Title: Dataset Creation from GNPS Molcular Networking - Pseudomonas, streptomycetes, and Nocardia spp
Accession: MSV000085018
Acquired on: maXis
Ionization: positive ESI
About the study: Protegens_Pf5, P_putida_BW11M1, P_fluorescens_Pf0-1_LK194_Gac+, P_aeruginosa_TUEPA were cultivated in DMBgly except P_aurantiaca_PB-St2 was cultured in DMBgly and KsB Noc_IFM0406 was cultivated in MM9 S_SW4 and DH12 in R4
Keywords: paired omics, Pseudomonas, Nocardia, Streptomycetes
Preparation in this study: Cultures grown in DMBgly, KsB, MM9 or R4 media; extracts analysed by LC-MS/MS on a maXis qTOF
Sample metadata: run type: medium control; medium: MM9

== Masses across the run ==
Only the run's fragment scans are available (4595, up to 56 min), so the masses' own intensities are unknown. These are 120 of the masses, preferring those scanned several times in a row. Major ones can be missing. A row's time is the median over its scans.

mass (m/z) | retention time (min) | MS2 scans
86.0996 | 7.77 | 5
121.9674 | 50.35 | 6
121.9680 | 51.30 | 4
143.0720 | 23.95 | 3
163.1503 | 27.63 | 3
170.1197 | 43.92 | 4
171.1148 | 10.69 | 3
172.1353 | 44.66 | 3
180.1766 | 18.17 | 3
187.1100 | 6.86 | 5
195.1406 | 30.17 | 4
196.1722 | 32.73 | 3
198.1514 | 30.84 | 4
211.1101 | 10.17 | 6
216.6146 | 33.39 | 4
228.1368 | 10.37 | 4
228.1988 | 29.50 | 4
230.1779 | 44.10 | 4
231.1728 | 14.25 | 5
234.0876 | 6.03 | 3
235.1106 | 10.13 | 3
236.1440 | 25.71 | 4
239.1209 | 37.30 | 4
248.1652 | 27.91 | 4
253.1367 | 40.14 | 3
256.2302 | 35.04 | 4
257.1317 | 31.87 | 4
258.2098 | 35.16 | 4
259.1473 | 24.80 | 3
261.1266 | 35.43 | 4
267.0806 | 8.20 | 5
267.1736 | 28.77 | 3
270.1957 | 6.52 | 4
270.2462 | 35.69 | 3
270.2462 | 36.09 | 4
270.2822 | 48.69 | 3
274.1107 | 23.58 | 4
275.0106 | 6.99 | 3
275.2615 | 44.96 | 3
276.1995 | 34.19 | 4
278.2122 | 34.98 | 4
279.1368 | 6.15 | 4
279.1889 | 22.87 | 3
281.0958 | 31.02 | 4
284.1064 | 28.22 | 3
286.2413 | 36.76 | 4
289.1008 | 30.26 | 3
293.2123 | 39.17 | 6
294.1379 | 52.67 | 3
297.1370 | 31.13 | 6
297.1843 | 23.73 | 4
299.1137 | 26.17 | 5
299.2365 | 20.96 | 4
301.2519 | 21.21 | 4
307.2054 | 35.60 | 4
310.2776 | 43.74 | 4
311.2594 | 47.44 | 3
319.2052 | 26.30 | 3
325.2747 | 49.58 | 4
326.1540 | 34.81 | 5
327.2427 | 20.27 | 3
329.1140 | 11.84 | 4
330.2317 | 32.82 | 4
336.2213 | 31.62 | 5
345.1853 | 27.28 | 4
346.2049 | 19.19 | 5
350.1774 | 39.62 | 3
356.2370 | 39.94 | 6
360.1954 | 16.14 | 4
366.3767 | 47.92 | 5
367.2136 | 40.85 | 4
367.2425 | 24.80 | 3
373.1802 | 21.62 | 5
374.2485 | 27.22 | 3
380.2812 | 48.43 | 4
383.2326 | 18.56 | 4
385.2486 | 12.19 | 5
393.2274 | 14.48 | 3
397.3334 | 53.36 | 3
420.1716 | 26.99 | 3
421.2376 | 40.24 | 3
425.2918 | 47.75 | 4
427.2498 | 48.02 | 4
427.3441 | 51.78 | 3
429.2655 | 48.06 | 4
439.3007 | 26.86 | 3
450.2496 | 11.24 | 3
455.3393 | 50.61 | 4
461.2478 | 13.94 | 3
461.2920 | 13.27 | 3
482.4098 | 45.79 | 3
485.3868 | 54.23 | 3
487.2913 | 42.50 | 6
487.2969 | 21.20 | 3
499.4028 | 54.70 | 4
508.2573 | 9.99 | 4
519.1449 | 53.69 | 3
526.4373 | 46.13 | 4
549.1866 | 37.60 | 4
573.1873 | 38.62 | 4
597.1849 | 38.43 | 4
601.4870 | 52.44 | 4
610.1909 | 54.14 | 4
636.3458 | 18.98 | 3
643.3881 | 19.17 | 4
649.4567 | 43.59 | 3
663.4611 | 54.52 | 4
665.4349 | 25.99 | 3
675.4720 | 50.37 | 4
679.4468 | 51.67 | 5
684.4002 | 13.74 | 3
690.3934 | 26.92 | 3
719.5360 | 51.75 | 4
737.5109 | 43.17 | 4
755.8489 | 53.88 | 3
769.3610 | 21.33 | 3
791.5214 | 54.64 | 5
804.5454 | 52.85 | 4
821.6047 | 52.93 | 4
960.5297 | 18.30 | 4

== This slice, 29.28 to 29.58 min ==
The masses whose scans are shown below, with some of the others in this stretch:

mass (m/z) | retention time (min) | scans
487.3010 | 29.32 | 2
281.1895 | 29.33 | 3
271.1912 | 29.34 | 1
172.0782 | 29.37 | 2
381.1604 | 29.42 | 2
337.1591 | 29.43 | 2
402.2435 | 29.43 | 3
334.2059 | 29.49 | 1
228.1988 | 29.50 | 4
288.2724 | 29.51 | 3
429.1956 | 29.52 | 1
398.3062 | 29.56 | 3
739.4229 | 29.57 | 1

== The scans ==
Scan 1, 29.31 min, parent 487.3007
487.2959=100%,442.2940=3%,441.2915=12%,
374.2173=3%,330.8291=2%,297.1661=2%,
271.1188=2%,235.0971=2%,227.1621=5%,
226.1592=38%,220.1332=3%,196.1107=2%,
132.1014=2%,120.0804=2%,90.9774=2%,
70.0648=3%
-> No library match. No formula scored well. Losses from the precursor: CH2O2 to 441.2915. Low-mass fragments fit 70.0648 C4H8N+.

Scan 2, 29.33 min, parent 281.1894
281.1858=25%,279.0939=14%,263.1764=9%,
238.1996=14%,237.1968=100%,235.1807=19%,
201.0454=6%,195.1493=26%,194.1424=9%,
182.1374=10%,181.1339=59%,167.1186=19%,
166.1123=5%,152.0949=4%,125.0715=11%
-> The ion is C15H25N2O3+. Confidence 0.99.
Peak formulas, by exact mass:
- 281.1858 C15H25N2O3+ precursor
- 263.1764 C15H23N2O2+
- 237.1968 C14H25N2O+
- 235.1807 C14H23N2O+
- 195.1493 C11H19N2O+
- 181.1339 C10H17N2O+
- 167.1186 C9H15N2O+
- 125.0715 C6H9N2O+

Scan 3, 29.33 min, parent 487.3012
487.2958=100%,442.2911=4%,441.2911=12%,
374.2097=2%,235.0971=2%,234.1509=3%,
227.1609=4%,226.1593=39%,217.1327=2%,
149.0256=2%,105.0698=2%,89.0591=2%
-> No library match. No formula scored well. Losses from the precursor: CH2O2 to 441.2911. Low-mass fragments fit 105.0698 C8H9+.

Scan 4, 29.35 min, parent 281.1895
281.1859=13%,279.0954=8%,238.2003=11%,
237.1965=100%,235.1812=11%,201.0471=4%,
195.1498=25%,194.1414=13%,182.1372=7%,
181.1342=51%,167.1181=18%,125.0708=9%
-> The ion is C15H25N2O3+. Confidence 0.99.
Peak formulas, by exact mass:
- 281.1859 C15H25N2O3+ precursor
- 237.1965 C14H25N2O+
- 235.1812 C14H23N2O+
- 195.1498 C11H19N2O+
- 194.1414 C11H18N2O+•
- 181.1342 C10H17N2O+
- 167.1181 C9H15N2O+
- 125.0708 C6H9N2O+

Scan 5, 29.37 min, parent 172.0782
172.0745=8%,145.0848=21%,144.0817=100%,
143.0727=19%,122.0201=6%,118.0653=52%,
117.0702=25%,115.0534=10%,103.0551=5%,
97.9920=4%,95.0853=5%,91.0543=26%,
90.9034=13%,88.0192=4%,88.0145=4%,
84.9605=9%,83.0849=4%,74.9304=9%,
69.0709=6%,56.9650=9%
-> Ion formula probably C11H10NO+. Confidence 0.68.
Peak formulas, by exact mass:
- 144.0817 C10H10N+
- 143.0727 C10H9N+•
- 118.0653 C8H8N+
- 117.0702 C9H9+
- 115.0534 C9H7+
- 103.0551 C8H7+
- 91.0543 C7H7+

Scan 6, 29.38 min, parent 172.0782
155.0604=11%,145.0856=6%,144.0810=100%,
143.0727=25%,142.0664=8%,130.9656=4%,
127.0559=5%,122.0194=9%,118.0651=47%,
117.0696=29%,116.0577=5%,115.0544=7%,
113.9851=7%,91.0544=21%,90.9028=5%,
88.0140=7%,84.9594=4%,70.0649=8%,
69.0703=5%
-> Ion formula probably C11H10NO+. Confidence 0.68.
Peak formulas, by exact mass:
- 144.0810 C10H10N+
- 143.0727 C10H9N+•
- 118.0651 C8H8N+
- 117.0696 C9H9+
- 115.0544 C9H7+
- 91.0544 C7H7+

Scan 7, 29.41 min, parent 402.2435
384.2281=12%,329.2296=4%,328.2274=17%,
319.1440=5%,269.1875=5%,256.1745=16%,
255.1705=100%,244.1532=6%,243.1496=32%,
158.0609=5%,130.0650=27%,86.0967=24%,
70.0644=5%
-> Likely formula C22H31N3O4 ([M+H]+, ion C22H32N3O4+). Confidence 0.90. Likely class: Carboxylic acids and derivatives.
Peak formulas, by exact mass:
- 384.2281 C22H30N3O3+
- 328.2274 C21H30NO2+
- 255.1705 C13H23N2O3+
- 243.1496 C15H19N2O+
- 158.0609 C10H8NO+
- 130.0650 C9H8N+
- 86.0967 C5H12N+
- 70.0644 C4H8N+

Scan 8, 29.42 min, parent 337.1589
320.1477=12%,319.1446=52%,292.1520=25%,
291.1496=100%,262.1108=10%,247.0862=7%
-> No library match. Tentative formulas, best first: C20H21N2O3+ 0.85. The first would be C20H20N2O3 as [M+H]+. Under C20H21N2O3+: fragments: 319.1446 C20H19N2O2+, 291.1496 C19H19N2O+, 247.0862 C16H11N2O+. Losses from the precursor: H2O to 319.1446, CH2O2 to 291.1496.

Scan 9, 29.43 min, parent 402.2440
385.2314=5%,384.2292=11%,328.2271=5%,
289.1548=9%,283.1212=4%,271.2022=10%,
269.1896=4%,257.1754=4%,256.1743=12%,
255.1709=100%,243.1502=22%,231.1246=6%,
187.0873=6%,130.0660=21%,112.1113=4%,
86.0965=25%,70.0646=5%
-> Likely formula C22H31N3O4 ([M+H]+, ion C22H32N3O4+). Confidence 0.90. Likely class: Carboxylic acids and derivatives.
Peak formulas, by exact mass:
- 384.2292 C22H30N3O3+
- 328.2271 C21H30NO2+
- 289.1548 C16H21N2O3+
- 271.2022 C14H27N2O3+
- 269.1896 C19H25O+
- 255.1709 C13H23N2O3+
- 243.1502 C15H19N2O+
- 187.0873 C11H11N2O+
- 130.0660 C9H8N+
- 112.1113 C7H14N+
- 86.0965 C5H12N+
- 70.0646 C4H8N+

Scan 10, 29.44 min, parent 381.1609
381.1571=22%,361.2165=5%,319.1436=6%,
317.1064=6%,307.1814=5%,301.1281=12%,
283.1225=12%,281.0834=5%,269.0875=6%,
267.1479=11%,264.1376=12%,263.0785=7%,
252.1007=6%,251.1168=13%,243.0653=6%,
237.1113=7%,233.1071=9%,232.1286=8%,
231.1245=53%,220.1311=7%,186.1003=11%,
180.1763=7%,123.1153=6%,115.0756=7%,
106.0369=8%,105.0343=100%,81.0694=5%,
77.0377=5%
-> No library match. No formula scored well. Low-mass fragments fit 115.0756 C6H11O2+, 81.0694 C6H9+.

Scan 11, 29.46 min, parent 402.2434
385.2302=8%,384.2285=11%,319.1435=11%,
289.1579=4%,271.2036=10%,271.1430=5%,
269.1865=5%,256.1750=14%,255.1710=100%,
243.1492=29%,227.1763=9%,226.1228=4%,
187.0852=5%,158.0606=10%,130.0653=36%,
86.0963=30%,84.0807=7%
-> Likely formula C22H31N3O4 ([M+H]+, ion C22H32N3O4+). Confidence 0.90. Likely class: Carboxylic acids and derivatives.
Peak formulas, by exact mass:
- 384.2285 C22H30N3O3+
- 269.1865 C14H25N2O3+
- 255.1710 C13H23N2O3+
- 243.1492 C15H19N2O+
- 227.1763 C12H23N2O2+
- 226.1228 C15H16NO+
- 158.0606 C10H8NO+
- 130.0653 C9H8N+
- 86.0963 C5H12N+
- 84.0807 C5H10N+

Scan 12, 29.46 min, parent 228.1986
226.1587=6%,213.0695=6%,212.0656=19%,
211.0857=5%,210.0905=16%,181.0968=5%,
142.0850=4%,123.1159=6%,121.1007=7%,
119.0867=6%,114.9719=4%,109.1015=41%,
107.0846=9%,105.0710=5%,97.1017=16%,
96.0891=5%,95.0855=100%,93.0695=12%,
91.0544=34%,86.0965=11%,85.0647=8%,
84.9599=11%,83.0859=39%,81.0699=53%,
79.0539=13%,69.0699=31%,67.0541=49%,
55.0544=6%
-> The ion is C13H26NO2+. Confidence 0.93.
Peak formulas, by exact mass:
- 121.1007 C9H13+
- 109.1015 C8H13+
- 97.1017 C7H13+
- 95.0855 C7H11+
- 93.0695 C7H9+
- 91.0544 C7H7+
- 85.0647 C5H9O+
- 83.0859 C6H11+
- 81.0699 C6H9+
- 79.0539 C6H7+
- 69.0699 C5H9+
- 67.0541 C5H7+
- 55.0544 C4H7+

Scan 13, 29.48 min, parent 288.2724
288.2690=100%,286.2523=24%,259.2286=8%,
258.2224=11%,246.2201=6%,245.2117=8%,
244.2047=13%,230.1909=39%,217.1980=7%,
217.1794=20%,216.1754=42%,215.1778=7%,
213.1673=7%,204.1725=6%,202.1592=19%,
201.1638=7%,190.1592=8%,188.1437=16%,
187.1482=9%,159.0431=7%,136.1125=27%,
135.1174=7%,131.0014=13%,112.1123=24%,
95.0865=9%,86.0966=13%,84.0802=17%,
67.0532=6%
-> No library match. Tentative formulas, best first: C20H34N+ 0.44. Low-mass fragments fit 86.0966 C5H12N+, 84.0802 C5H10N+. Possible markers: 86.0966 (leucine or isoleucine immonium), 84.0802 (lysine or pipecolate immonium).

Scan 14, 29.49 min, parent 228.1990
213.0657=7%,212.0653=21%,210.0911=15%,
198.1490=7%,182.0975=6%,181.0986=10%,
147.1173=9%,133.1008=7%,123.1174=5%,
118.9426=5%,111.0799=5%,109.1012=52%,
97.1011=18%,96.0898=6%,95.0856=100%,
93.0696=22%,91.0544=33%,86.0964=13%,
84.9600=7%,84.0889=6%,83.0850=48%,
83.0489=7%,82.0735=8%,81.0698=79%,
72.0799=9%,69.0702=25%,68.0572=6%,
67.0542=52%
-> Ion formula probably C13H26NO2+. This scan alone may not settle the call. Confidence 0.88.
Peak formulas, by exact mass:
- 198.1490 C11H20NO2+
- 147.1173 C11H15+
- 133.1008 C10H13+
- 123.1174 C9H15+
- 111.0799 C7H11O+
- 109.1012 C8H13+
- 97.1011 C7H13+
- 95.0856 C7H11+
- 93.0696 C7H9+
- 91.0544 C7H7+
- 83.0850 C6H11+
- 83.0489 C5H7O+
- 81.0698 C6H9+
- 69.0702 C5H9+
- 67.0542 C5H7+

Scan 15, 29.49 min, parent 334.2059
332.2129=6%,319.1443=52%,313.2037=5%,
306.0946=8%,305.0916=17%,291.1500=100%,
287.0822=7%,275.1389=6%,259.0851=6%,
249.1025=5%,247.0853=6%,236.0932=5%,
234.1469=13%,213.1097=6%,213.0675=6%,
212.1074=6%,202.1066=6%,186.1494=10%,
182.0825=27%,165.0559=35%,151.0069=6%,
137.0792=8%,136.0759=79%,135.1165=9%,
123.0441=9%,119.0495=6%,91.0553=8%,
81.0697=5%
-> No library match. No formula scored well. Low-mass fragments fit 135.1165 C10H15+, 123.0441 C7H7O2+, 81.0697 C6H9+.

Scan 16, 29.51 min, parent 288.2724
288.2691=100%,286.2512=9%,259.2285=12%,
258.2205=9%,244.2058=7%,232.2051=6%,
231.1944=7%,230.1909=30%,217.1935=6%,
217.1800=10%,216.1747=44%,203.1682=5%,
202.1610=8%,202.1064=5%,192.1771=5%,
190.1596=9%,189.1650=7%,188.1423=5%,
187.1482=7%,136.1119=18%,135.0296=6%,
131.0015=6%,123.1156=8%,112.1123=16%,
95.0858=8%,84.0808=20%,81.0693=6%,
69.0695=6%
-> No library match. Tentative formulas, best first: C20H34N+ 0.36. Low-mass fragments fit 84.0808 C5H10N+, 81.0693 C6H9+, 69.0695 C5H9+. Possible markers: 84.0808 (lysine or pipecolate immonium).

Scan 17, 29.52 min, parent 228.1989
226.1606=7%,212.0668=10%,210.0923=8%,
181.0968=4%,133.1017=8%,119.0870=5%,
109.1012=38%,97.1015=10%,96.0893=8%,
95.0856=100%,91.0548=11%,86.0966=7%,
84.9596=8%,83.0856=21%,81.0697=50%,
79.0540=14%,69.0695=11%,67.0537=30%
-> Ion formula probably C13H26NO2+. Confidence 0.86.
Peak formulas, by exact mass:
- 133.1017 C10H13+
- 109.1012 C8H13+
- 97.1015 C7H13+
- 95.0856 C7H11+
- 91.0548 C7H7+
- 86.0966 C5H12N+
- 83.0856 C6H11+
- 81.0697 C6H9+
- 79.0540 C6H7+
- 69.0695 C5H9+
- 67.0537 C5H7+

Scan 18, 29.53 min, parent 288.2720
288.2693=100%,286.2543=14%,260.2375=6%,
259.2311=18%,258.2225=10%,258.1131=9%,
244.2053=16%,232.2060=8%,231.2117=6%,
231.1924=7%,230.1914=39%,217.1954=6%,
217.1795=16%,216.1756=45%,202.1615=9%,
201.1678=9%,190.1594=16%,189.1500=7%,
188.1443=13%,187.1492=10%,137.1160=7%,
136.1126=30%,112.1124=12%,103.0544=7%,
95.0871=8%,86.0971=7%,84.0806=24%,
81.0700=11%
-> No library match. Tentative formulas, best first: C20H34N+ 0.69. Under C20H34N+: assigned ions: 258.2225 C18H28N+, 244.2053 C17H26N+, 232.2060 C16H26N+, 231.2117 C17H27+, 230.1914 C16H24N+, 217.1954 C16H25+, 216.1756 C15H22N+, 190.1594 C13H20N+, 188.1443 C13H18N+, 187.1492 C14H19+, 136.1126 C9H14N+, 112.1124 C7H14N+, 103.0544 C8H7+, 86.0971 C5H12N+, 84.0806 C5H10N+, 81.0700 C6H9+. Losses from the precursor: C4H8 to 232.2060.

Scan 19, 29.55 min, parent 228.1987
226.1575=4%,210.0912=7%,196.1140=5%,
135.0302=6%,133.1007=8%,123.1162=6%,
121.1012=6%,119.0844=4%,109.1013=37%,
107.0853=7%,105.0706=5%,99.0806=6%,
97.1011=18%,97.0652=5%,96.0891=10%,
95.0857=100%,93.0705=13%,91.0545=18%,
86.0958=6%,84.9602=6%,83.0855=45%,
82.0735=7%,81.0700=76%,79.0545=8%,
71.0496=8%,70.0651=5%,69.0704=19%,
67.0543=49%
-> Likely formula C13H22O2 ([M+NH4]+, ion C13H26NO2+). Confidence 0.81.
Peak formulas, by exact mass:
- 133.1007 C10H13+
- 123.1162 C9H15+
- 121.1012 C9H13+
- 109.1013 C8H13+
- 107.0853 C8H11+
- 105.0706 C8H9+
- 99.0806 C6H11O+
- 97.1011 C7H13+
- 97.0652 C6H9O+
- 95.0857 C7H11+
- 93.0705 C7H9+
- 91.0545 C7H7+
- 83.0855 C6H11+
- 81.0700 C6H9+
- 79.0545 C6H7+
- 71.0496 C4H7O+
- 69.0704 C5H9+
- 67.0543 C5H7+

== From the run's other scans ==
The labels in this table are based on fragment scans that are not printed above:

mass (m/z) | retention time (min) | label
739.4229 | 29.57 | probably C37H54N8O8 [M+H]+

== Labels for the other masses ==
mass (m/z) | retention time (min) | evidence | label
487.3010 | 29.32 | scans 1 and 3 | unknown
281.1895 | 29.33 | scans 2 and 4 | C15H25N2O3+
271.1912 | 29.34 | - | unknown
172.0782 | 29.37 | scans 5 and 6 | tentatively C11H10NO+
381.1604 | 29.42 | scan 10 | unknown
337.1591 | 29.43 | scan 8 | unknown
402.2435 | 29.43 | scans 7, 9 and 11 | probably C22H31N3O4 [M+H]+
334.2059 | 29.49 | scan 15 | unknown
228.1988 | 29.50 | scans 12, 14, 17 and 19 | probably C13H22O2 [M+NH4]+
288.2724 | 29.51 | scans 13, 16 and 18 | unknown
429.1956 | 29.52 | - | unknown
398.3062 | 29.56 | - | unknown